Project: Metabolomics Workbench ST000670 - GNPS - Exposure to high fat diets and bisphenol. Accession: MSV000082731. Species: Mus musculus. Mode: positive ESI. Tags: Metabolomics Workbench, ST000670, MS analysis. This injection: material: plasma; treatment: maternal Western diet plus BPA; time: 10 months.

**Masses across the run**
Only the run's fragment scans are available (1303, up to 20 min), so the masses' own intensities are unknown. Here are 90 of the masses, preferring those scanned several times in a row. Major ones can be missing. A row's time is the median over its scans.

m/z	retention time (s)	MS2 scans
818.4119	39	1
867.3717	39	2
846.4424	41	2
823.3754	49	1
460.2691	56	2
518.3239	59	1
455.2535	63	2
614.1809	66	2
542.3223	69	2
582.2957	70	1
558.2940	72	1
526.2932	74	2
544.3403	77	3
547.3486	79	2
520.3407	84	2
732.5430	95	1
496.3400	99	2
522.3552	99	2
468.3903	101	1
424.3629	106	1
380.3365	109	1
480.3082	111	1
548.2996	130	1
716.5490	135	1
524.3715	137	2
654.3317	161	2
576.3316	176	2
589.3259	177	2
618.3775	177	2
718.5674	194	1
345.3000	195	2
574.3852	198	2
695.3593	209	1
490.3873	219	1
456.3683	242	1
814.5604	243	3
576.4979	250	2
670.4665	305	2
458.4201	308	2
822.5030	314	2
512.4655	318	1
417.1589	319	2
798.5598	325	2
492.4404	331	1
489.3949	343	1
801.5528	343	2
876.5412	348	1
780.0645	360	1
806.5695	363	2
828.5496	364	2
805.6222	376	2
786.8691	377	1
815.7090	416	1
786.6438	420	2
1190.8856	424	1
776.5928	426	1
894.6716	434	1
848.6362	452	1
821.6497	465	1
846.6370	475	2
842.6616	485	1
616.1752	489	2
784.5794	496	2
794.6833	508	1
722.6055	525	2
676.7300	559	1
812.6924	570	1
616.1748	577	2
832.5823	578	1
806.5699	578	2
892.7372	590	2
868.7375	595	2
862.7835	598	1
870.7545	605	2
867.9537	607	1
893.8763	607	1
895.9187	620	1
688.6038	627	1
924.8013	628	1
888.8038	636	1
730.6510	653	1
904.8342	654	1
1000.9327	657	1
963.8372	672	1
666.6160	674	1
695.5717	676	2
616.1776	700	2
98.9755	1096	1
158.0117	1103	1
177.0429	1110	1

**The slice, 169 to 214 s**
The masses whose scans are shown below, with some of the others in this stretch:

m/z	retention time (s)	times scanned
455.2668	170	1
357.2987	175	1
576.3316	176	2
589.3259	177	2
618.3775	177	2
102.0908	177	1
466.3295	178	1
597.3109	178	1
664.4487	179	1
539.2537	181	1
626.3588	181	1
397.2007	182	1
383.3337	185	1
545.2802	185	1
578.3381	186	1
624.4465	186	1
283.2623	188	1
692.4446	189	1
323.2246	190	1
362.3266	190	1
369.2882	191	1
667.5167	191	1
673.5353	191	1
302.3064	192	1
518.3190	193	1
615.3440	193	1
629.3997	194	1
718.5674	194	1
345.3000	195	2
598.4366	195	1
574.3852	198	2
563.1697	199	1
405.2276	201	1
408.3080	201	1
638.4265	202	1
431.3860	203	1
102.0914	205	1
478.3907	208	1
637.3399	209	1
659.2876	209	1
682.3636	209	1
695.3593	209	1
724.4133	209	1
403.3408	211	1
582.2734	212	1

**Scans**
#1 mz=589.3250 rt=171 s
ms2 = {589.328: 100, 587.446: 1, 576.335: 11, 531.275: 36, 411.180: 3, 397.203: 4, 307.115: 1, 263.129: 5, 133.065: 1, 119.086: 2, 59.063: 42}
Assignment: Best ion formula, uncertain: C35H45N2O6+. This ion alone may not settle the call.

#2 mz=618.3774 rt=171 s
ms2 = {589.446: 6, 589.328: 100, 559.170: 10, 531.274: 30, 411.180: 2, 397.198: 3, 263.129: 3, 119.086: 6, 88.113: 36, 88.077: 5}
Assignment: Fragments with one fitting formula: 119.086 C9H11+, 88.113 C5H14N+, 88.077 C4H10NO+.

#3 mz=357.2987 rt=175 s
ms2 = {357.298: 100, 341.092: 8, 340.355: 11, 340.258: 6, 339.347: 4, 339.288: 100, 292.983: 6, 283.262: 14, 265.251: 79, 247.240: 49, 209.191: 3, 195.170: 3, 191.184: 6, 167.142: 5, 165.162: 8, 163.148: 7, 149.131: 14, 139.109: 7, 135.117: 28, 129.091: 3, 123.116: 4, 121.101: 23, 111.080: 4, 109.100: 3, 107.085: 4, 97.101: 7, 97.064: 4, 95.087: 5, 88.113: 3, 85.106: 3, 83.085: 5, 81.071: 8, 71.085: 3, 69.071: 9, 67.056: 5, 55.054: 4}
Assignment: [M+H]+ of MG 18:1, C21H40O4. Confidence 0.95.
Fragment ions:
69.071 C5H9+
81.071 C6H9+
83.085 C6H11+
95.087 C7H11+
97.101 C7H13+
107.085 C8H11+
121.101 C9H13+
135.117 C10H15+
149.131 C11H17+
163.148 C12H19+
247.240 C18H31+
265.251 C18H33O+ (loss of C3H8O3)
283.262 C18H35O2+ (loss of C3H6O2)
339.288 C21H39O3+ (loss of H2O)
357.298 precursor

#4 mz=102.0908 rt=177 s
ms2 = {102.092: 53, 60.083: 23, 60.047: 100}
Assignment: Best ion formula, uncertain: C5H12NO+.

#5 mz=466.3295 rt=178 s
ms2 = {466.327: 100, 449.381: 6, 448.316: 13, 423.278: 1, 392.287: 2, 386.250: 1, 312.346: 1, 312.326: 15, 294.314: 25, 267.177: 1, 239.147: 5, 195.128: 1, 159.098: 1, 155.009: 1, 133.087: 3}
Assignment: Best ion formula, uncertain: C23H49NO6P+. The call may need more than this one scan. Confidence 0.78.
Fragment ions:
294.314 C20H40N+
312.326 C20H42NO+
466.327 precursor

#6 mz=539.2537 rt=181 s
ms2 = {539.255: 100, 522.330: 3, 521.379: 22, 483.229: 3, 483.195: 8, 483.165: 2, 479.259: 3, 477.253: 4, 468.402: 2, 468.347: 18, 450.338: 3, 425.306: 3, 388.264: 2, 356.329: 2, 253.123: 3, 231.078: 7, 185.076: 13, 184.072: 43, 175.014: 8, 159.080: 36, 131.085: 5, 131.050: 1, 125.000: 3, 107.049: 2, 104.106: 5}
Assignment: Fragments with one fitting formula: 131.085 C10H11+, 104.106 C5H14NO+.

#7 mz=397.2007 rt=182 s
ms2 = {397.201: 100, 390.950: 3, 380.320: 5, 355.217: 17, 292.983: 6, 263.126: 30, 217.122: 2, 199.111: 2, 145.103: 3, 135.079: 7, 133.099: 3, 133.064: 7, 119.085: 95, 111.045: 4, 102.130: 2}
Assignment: The ion is C24H29O5+. Confidence 0.94.
Candidates for C24H30O6 [M+H-H2O]+, with the chance of each:
Dimethyldibenzylidene sorbitol, Cc1ccc(C2OC3COC(c4ccc(C)c(C)c4)OC3C(C(O)CO)O2)cc1C (21%)
Cc1ccc(C)c(C2OC3COC(c4cc(C)ccc4C)OC3C(C(O)CO)O2)c1 (4%)
other (75%)
Fragment ions:
111.045 C6H7O2+
119.085 C9H11+
133.064 C9H9O+
263.126 C15H19O4+
397.201 precursor

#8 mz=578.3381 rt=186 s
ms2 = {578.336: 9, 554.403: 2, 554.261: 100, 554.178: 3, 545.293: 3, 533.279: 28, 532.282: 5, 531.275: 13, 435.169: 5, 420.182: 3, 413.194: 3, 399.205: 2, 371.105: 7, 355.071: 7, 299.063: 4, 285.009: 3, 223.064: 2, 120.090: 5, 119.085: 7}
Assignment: Mass differences fit C2H7N to 533.279. Fragments with one fitting formula: 119.085 C9H11+.

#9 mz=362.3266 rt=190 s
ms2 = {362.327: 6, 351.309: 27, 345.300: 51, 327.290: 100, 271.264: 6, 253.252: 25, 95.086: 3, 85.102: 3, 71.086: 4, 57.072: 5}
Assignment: Likely the lipid MG 17:0 (C20H40O4, [M+NH4]+). Confidence 0.82.
Fragment ions:
71.086 C5H11+
253.252 C17H33O+
271.264 C17H35O2+ (loss of C3H9NO2)
327.290 C20H39O3+ (loss of H2O + NH3)
345.300 C20H41O4+ (loss of NH3)
362.327 precursor

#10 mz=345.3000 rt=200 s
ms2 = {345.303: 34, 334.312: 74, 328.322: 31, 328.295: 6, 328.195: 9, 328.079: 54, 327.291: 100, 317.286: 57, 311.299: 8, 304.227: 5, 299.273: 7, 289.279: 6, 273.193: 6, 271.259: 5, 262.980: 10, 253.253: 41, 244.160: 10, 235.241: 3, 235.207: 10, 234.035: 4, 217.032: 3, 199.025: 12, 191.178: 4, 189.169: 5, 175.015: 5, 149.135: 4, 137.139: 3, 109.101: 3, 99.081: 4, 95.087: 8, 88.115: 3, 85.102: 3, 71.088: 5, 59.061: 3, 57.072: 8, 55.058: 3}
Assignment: Appears at about the same time as scan 9, and the two masses fit one molecule, C20H40O4, as [M+NH4]+ there and [M+H]+ here. That would make the ion C20H41O4+.

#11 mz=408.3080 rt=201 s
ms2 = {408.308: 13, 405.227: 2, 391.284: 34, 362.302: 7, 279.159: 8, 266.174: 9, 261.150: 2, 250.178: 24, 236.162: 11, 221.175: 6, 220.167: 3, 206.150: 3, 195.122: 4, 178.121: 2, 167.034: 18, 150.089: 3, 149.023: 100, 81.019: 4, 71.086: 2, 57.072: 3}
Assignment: Ion C24H42NO4+, likely [M+NH4]+ of C24H38O4; structure open. Confidence 0.86. Likely class: Benzene and substituted derivatives.
Fragment ions:
149.023 C8H5O3+
167.034 C8H7O4+
221.175 C11H25O4+
266.174 C15H24NO3+
279.159 C16H23O4+
391.284 C24H39O4+ (loss of NH3)
408.308 precursor

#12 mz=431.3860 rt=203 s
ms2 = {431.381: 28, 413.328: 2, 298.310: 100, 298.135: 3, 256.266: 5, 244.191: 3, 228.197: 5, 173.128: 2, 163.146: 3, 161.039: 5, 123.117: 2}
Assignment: Formula candidates: C24H51N2O4+ 0.15.

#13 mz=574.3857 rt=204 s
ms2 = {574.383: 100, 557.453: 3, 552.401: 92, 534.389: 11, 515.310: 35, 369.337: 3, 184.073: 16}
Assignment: The ion is C28H58NNaO7P+.

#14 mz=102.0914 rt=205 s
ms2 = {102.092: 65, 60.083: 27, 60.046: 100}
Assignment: Best ion formula, uncertain: C5H12NO+.

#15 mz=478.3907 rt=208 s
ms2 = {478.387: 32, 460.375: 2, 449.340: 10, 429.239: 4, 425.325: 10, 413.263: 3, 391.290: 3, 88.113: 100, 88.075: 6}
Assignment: The ion is C29H52NO4+. This scan alone may not settle the call. Confidence 0.93.
Fragment ions:
88.075 C4H10NO+
88.113 C5H14N+
478.387 precursor

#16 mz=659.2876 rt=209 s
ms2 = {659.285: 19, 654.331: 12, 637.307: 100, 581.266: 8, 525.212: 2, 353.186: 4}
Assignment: Best ion formula, uncertain: C33H50NaO8P2+. Much of the strong signal is not assigned to this ion.

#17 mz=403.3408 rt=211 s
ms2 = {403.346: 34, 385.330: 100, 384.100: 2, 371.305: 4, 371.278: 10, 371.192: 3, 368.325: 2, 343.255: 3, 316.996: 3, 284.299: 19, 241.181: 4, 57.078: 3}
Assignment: Mass differences fit H2O to 385.330. Formula candidates: C23H47O5+ 0.91. The first would be C23H46O5 as [M+H]+.

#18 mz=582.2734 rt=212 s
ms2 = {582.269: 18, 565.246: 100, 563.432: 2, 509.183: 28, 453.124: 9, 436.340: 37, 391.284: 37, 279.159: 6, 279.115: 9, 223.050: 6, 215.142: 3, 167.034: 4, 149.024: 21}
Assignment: Best ion formula, uncertain: C29H46NO7P2+. Confidence 0.59.
Fragment ions:
149.024 C8H5O3+
167.034 C8H7O4+
223.050 C4H17O6P2+
279.115 C15H20O3P+
279.159 C16H23O4+
391.284 C24H39O4+
436.340 C26H46NO4+
453.124 C21H27O7P2+
509.183 C25H35O7P2+ (loss of C4H11N)
565.246 C29H43O7P2+ (loss of NH3)
582.269 precursor

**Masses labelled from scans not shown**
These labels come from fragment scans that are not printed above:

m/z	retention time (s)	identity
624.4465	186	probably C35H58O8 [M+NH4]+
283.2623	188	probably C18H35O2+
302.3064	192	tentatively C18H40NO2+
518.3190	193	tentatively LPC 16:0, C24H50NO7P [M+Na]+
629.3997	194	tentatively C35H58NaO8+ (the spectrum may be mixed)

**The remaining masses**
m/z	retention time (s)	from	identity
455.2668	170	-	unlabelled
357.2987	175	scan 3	MG 18:1, C21H40O4 [M+H]+
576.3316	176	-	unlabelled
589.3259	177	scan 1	tentatively C35H45N2O6+
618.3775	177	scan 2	unlabelled
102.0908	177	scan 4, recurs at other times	tentatively C5H12NO+ (perhaps background, or a peak's tail)
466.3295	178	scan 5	tentatively C23H49NO6P+
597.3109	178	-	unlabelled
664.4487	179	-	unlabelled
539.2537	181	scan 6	unlabelled
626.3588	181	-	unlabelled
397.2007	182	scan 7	C24H29O5+
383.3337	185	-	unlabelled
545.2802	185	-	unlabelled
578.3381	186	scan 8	unlabelled
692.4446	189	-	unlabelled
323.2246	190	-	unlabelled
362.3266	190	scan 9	likely MG 17:0, C20H40O4 [M+NH4]+
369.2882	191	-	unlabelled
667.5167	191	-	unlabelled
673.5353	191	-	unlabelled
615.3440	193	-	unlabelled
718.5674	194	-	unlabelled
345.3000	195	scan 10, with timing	probably [M+H]+ of the molecule that gives 362.3266 (likely MG 17:0)
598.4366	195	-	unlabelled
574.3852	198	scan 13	probably C28H58NNaO7P+
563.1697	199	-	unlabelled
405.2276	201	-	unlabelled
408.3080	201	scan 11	probably C24H38O4 [M+NH4]+
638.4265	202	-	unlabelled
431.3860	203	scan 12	unlabelled
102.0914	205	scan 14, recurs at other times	tentatively C5H12NO+ (perhaps background, or a peak's tail)
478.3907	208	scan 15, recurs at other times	probably C29H52NO4+ (perhaps background, or a peak's tail)
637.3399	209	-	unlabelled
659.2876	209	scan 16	tentatively C33H50NaO8P2+ (the spectrum may be mixed)
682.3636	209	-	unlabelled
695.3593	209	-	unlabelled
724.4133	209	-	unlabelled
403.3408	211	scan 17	unlabelled
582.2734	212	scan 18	tentatively C29H46NO7P2+

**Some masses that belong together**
- At 190 s, 2 masses probably come from one molecule, likely MG 17:0 (C20H40O4): 362.3266 [M+NH4]+ and 345.3000 [M+H]+.